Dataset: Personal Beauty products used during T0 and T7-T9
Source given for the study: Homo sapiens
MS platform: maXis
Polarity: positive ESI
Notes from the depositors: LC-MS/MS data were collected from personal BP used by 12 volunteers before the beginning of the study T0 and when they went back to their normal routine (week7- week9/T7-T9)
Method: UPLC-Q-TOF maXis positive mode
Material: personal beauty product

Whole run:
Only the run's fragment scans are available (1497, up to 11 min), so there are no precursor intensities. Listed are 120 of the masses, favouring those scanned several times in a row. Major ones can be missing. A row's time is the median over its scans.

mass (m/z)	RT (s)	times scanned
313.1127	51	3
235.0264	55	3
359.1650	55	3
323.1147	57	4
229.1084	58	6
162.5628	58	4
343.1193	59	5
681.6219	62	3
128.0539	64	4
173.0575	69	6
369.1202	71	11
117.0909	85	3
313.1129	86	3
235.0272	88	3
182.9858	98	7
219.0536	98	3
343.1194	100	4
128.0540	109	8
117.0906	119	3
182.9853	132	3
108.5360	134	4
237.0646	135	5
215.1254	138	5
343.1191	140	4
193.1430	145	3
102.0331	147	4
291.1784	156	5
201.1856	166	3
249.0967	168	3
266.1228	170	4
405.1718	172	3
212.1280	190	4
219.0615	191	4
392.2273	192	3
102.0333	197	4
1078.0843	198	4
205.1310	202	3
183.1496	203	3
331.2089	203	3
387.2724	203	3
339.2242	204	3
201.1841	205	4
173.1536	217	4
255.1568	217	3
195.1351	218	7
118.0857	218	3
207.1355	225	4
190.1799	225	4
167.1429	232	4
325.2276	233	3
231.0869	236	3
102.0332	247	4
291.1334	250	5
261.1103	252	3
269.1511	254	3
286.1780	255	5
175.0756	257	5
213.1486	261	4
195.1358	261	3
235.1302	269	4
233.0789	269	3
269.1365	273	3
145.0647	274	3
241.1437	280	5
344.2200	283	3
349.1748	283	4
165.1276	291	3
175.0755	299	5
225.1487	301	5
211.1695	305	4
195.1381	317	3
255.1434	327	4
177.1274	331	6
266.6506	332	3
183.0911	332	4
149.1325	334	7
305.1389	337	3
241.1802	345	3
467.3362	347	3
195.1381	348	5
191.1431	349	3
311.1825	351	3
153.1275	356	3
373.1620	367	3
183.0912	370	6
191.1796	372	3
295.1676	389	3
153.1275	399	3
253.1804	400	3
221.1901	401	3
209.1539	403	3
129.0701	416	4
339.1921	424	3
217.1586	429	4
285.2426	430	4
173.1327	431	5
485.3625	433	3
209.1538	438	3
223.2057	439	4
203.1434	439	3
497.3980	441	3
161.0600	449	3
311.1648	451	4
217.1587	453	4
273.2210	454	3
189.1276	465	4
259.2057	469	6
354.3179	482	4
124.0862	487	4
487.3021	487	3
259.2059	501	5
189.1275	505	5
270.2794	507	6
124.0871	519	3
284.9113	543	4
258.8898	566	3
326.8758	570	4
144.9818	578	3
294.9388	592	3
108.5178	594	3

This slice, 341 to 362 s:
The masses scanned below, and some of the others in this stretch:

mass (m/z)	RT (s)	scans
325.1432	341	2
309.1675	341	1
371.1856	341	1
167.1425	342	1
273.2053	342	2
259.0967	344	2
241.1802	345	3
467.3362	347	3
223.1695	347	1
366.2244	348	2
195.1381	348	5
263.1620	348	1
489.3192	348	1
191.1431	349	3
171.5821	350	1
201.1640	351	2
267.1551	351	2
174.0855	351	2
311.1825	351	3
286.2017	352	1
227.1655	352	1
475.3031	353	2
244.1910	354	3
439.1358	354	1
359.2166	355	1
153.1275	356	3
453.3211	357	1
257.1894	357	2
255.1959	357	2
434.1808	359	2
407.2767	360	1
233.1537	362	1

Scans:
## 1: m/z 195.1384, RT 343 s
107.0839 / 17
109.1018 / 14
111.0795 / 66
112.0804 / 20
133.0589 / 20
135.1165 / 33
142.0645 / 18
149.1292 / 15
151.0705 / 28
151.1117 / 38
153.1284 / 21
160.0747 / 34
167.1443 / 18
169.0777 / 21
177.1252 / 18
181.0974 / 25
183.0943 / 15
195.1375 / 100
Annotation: The ion is C12H19O2+. May be an in-source fragment.

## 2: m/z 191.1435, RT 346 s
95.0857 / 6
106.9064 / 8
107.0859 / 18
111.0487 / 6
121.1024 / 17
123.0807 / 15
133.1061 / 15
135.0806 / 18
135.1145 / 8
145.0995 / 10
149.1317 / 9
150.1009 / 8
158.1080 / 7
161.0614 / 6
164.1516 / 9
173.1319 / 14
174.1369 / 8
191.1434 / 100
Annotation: The ion is C13H19O+. May be an in-source fragment. Confidence 0.99.
Peak assignments:
191.1434: C13H19O+ (precursor)
173.1319: C13H17+ (loss of H2O)
149.1317: C11H17+ (loss of C2H2O)
135.0806: C9H11O+ (loss of C4H8)
123.0807: C8H11O+ (loss of C5H8)
121.1024: C9H13+ (loss of C4H6O)
107.0859: C8H11+ (loss of C5H8O)
95.0857: C7H11+ (loss of C6H8O)

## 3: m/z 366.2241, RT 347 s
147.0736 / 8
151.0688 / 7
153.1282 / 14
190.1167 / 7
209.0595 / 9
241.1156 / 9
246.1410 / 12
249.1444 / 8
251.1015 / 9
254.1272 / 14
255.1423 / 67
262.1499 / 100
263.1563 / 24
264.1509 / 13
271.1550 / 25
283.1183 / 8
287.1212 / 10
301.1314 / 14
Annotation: Tentative composition C18H33NNaO5+. Another ion of the same compound would help confirm this. Much of the strong signal is not assigned to this ion.

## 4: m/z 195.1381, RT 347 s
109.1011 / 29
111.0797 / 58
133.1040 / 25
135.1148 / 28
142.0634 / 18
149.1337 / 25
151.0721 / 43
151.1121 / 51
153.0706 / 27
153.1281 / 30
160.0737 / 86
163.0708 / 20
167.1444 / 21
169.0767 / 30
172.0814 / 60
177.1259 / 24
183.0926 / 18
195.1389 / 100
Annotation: The ion is C12H19O2+. May be an in-source fragment. Much of the strong signal is not assigned to this ion.

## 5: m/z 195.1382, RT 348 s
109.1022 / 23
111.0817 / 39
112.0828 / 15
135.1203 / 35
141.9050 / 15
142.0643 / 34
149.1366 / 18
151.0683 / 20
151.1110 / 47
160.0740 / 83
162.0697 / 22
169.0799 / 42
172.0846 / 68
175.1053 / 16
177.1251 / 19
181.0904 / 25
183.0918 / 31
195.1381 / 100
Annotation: Tentative composition C12H19O2+. Much of the strong signal is not assigned to this ion.

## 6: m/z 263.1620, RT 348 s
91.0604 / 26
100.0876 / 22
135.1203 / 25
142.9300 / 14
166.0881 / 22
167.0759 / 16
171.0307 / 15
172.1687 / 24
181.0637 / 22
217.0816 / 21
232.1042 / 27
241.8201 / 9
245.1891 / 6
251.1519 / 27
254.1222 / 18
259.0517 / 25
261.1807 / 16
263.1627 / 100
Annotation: Tentative composition C14H24NaO3+. Another ion of the same compound would help confirm this. Much of the strong signal is not assigned to this ion.

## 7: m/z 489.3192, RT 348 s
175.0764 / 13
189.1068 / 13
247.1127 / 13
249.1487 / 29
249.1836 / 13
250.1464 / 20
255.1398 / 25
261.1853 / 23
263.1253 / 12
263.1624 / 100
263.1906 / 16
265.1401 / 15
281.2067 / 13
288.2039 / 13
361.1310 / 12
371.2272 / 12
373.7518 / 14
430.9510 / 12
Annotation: Ion C27H46NaO6+, likely [M+Na]+ of C27H46O6; structure open. Another ion of the same compound would help confirm this. Confidence 0.76.
Peak assignments:
281.2067: C15H30NaO3+
265.1401: C13H22NaO4+
261.1853: C17H25O2+
255.1398: C17H19O2+
249.1487: C15H21O3+
175.0764: C11H11O2+

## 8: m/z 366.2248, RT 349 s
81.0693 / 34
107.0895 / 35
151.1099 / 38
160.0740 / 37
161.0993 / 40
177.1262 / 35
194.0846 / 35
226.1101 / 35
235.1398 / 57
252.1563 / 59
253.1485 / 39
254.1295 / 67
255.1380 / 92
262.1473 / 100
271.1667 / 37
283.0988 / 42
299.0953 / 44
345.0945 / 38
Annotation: Tentative composition C18H33NNaO5+. Another ion of the same compound would help confirm this. Much of the strong signal is not assigned to this ion.

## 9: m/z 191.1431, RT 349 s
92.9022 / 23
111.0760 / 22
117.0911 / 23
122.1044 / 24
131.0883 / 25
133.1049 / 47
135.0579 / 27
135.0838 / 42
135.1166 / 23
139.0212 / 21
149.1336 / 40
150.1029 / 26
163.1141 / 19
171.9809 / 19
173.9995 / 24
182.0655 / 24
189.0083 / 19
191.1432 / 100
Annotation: Tentative composition C13H19O+. May be an in-source fragment. Much of the strong signal is not assigned to this ion.

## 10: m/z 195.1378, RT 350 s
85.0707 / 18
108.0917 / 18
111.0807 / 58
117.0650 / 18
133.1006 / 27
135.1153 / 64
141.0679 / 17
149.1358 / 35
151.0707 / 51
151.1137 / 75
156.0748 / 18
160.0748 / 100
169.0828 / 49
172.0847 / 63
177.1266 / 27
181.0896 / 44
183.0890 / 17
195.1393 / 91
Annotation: The ion is C12H19O2+. May be an in-source fragment. Much of the strong signal is not assigned to this ion.

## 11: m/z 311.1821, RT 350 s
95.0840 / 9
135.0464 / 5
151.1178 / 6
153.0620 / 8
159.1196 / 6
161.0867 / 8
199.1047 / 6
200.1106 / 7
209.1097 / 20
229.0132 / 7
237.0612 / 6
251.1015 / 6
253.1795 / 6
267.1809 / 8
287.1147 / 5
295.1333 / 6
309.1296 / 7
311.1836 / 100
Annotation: The ion is C12H27N2O7+. Another ion of the same compound would help confirm this.

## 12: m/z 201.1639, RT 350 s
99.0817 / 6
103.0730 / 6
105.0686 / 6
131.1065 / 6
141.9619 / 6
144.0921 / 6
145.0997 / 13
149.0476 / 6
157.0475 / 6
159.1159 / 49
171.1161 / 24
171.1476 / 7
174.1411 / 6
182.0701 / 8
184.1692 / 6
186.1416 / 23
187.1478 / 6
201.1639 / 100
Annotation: The ion is C15H21+. Confidence 0.94.
Peak assignments:
201.1639: C15H21+ (precursor)
171.1161: C13H15+ (loss of C2H6)
159.1159: C12H15+ (loss of C3H6)
145.0997: C11H13+ (loss of C4H8)
105.0686: C8H9+ (loss of C7H12)

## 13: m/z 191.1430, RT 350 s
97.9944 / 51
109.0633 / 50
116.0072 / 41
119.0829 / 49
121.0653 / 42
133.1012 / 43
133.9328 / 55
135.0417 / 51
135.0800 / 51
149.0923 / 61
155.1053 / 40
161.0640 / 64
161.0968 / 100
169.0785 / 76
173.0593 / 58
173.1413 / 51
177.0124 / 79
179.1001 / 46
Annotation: Losses from the precursor: C4H8 to 135.0800. Fragments with one fitting formula: 133.1012 C10H13+.

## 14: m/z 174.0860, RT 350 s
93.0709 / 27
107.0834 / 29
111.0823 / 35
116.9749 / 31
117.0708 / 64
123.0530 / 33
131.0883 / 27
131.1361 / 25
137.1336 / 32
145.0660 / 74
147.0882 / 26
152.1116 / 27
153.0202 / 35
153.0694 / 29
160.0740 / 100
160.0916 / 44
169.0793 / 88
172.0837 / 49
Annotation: No annotation.

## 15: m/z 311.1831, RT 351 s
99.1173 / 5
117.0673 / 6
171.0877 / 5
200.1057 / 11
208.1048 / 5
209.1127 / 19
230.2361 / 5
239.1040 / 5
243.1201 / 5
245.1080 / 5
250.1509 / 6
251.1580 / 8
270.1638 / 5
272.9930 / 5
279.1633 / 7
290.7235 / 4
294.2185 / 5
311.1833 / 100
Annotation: Losses from the precursor: C5H8 to 243.1201. Fragments with one fitting formula: 99.1173 C7H15+.

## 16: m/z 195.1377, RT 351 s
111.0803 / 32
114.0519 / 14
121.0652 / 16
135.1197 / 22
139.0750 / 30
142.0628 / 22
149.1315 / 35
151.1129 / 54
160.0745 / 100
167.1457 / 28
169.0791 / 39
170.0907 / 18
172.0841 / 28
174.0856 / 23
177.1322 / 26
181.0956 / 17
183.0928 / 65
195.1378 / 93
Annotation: Tentative composition C12H19O2+. May be an in-source fragment. Much of the strong signal is not assigned to this ion.

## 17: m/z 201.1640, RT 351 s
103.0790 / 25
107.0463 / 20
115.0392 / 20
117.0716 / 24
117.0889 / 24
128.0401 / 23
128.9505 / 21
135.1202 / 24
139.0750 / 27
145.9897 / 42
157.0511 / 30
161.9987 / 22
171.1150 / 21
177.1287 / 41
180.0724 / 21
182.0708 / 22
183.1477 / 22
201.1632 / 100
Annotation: The ion is C15H21+. A better scan would help confirm this. Much of the strong signal is not assigned to this ion.

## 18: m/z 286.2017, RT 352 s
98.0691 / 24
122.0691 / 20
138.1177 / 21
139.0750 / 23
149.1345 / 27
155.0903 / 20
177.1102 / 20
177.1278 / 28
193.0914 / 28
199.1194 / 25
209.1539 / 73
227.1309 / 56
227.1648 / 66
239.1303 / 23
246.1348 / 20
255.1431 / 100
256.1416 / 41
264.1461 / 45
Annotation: Tentative composition C15H28NO4+. Much of the strong signal is not assigned to this ion.

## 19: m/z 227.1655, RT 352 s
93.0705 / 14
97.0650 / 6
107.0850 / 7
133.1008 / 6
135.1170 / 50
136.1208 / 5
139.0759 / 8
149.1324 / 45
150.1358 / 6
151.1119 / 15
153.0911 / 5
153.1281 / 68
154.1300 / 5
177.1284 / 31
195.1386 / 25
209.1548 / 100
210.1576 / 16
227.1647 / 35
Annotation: The ion is C13H23O3+. Confidence 1.00.
Peak assignments:
227.1647: C13H23O3+ (precursor)
209.1548: C13H21O2+ (loss of H2O)
195.1386: C12H19O2+ (loss of CH4O)
177.1284: C12H17O+
153.1281: C10H17O+ (loss of C3H6O2)
153.0911: C9H13O2+ (loss of C4H10O)
151.1119: C10H15O+ (loss of C3H8O2)
149.1324: C11H17+ (loss of C2H6O3)
139.0759: C8H11O2+ (loss of C5H12O)
135.1170: C10H15+ (loss of C3H8O3)
133.1008: C10H13+
107.0850: C8H11+ (loss of C5H12O3)
97.0650: C6H9O+ (loss of C7H14O2)
93.0705: C7H9+ (loss of C6H14O3)

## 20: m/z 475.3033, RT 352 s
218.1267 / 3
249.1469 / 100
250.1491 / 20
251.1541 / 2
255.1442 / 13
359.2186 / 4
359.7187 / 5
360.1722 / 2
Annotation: Tentatively Methyl dihydrojasmonate, CCCCCC1C(=O)CCC1CC(=O)OC (C13H22O3, [2M+Na]+). Another ion of the same compound would help confirm this. Confidence 0.68.

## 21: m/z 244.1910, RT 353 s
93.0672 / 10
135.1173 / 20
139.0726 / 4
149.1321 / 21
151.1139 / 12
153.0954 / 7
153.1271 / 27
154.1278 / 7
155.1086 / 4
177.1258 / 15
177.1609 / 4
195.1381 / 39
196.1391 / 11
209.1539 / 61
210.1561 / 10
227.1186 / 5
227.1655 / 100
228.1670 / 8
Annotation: [M+NH4]+ of C13H22O3; probably Methyl dihydrojasmonate, CCCCCC1C(=O)CCC1CC(=O)OC or a near isomer. Confidence 0.87.
Structure candidates for C13H22O3 [M+NH4]+, most likely first:
0.36 Methyl dihydrojasmonate, CCCCCC1C(=O)CCC1CC(=O)OC
0.04 methyl 2-(3-oxo-1-pentylcyclopentyl)acetate, CCCCCC1(CC(=O)OC)CCC(=O)C1
0.03 methyl 2-(5-tert-butyl-2-oxocyclohexyl)acetate, COC(=O)CC1CC(C(C)(C)C)CCC1=O
0.03 methyl (3S)-3-[(1S)-2-oxocyclopentyl]heptanoate, CCCCC(CC(=O)OC)C1CCCC1=O
0.54 not listed
Peak assignments:
227.1655: C13H23O3+ (loss of NH3)
209.1539: C13H21O2+ (loss of H2O + NH3)
195.1381: C12H19O2+
177.1258: C12H17O+
153.1271: C10H17O+ (loss of C3H9NO2)
149.1321: C11H17+
135.1173: C10H15+

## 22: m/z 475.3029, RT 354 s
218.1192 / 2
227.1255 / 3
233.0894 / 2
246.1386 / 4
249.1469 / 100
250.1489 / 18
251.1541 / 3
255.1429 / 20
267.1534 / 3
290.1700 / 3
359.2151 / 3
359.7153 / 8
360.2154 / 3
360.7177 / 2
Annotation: Tentatively Methyl dihydrojasmonate, CCCCCC1C(=O)CCC1CC(=O)OC or a related isomer (C13H22O3, [2M+Na]+). Another ion of the same compound would help confirm this. Confidence 0.61.

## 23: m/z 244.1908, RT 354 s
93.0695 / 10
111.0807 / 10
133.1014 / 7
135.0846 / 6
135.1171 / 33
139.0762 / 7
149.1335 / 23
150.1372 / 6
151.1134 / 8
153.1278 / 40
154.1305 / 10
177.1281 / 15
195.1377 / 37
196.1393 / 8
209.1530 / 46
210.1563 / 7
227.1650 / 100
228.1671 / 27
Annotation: [M+NH4]+ of C13H22O3; probably Methyl dihydrojasmonate, CCCCCC1C(=O)CCC1CC(=O)OC or a near isomer. Confidence 0.87.
Structure candidates for C13H22O3 [M+NH4]+, most likely first:
0.36 Methyl dihydrojasmonate, CCCCCC1C(=O)CCC1CC(=O)OC
0.04 methyl 2-(3-oxo-1-pentylcyclopentyl)acetate, CCCCCC1(CC(=O)OC)CCC(=O)C1
0.03 methyl 2-(5-tert-butyl-2-oxocyclohexyl)acetate, COC(=O)CC1CC(C(C)(C)C)CCC1=O
0.03 methyl (3S)-3-[(1S)-2-oxocyclopentyl]heptanoate, CCCCC(CC(=O)OC)C1CCCC1=O
0.54 not listed
Peak assignments:
227.1650: C13H23O3+ (loss of NH3)
209.1530: C13H21O2+ (loss of H2O + NH3)
195.1377: C12H19O2+
177.1281: C12H17O+
153.1278: C10H17O+ (loss of C3H9NO2)
149.1335: C11H17+
135.1171: C10H15+
133.1014: C10H13+
111.0807: C7H11O+ (loss of C6H15NO2)
93.0695: C7H9+

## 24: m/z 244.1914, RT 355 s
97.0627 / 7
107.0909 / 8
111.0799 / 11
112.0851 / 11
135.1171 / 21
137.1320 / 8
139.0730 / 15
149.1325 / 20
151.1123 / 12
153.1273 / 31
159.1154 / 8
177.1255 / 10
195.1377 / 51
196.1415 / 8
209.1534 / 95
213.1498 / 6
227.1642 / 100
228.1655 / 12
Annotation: [M+NH4]+ of C13H22O3; probably Methyl dihydrojasmonate, CCCCCC1C(=O)CCC1CC(=O)OC or a near isomer. Confidence 0.87.
Structure candidates for C13H22O3 [M+NH4]+, most likely first:
0.35 Methyl dihydrojasmonate, CCCCCC1C(=O)CCC1CC(=O)OC
0.04 methyl 2-(3-oxo-1-pentylcyclopentyl)acetate, CCCCCC1(CC(=O)OC)CCC(=O)C1
0.03 methyl 2-(5-tert-butyl-2-oxocyclohexyl)acetate, COC(=O)CC1CC(C(C)(C)C)CCC1=O
0.03 methyl (3S)-3-[(1S)-2-oxocyclopentyl]heptanoate, CCCCC(CC(=O)OC)C1CCCC1=O
0.55 not listed
Peak assignments:
227.1642: C13H23O3+ (loss of NH3)
213.1498: C12H21O3+ (loss of CH5N)
209.1534: C13H21O2+ (loss of H2O + NH3)
195.1377: C12H19O2+
159.1154: C12H15+
153.1273: C10H17O+ (loss of C3H9NO2)
151.1123: C10H15O+
149.1325: C11H17+
137.1320: C10H17+ (loss of C3H9NO3)
135.1171: C10H15+
111.0799: C7H11O+ (loss of C6H15NO2)

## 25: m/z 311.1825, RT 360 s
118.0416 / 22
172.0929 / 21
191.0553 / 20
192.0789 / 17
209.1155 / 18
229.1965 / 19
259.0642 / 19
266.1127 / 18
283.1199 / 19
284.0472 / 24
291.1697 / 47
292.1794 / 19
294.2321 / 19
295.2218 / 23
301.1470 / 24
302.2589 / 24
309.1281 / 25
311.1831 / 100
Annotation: Tentative composition C12H27N2O7+. Another ion of the same compound would help confirm this. Much of the strong signal is not assigned to this ion.

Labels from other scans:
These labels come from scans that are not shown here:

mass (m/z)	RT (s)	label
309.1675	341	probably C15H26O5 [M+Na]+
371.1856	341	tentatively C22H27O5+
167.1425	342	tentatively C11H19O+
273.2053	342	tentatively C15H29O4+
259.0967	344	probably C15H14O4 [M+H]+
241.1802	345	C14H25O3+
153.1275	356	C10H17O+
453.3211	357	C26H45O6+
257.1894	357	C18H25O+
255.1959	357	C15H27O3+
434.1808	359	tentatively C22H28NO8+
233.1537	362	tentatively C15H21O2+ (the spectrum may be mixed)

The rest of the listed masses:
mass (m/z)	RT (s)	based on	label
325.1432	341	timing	probably [M+K]+ of the molecule that gives 309.1675 (C15H26O5)
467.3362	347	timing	probably [M+H]+ of the molecule that gives 489.3192 (C27H46O6)
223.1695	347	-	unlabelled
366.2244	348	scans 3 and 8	tentatively C18H33NNaO5+ (the spectrum may be mixed)
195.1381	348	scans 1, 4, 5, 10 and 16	probably C12H19O2+
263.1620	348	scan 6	tentatively C14H24NaO3+ (the spectrum may be mixed)
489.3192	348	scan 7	probably C27H46O6 [M+Na]+
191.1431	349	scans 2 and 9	C13H19O+
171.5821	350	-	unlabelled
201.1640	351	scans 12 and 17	C15H21+
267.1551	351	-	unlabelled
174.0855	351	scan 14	unlabelled
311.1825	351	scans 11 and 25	probably C12H27N2O7+
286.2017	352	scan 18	tentatively C15H28NO4+ (the spectrum may be mixed)
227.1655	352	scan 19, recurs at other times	C13H23O3+ (perhaps background, or a peak's tail)
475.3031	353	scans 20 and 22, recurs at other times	tentatively Methyl dihydrojasmonate, C13H22O3 [2M+Na]+ (perhaps background, or a peak's tail)
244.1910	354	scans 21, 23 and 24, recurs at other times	likely Methyl dihydrojasmonate or an isomer, C13H22O3 [M+NH4]+ (perhaps background, or a peak's tail)
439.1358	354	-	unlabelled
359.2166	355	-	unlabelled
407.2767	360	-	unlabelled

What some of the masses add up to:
- At 341 s, 2 masses probably come from one molecule, C15H26O5: 309.1675 [M+Na]+ and 325.1432 [M+K]+.
- At 348 s, 2 masses probably come from one molecule, C27H46O6: 489.3192 [M+Na]+ and 467.3362 [M+H]+.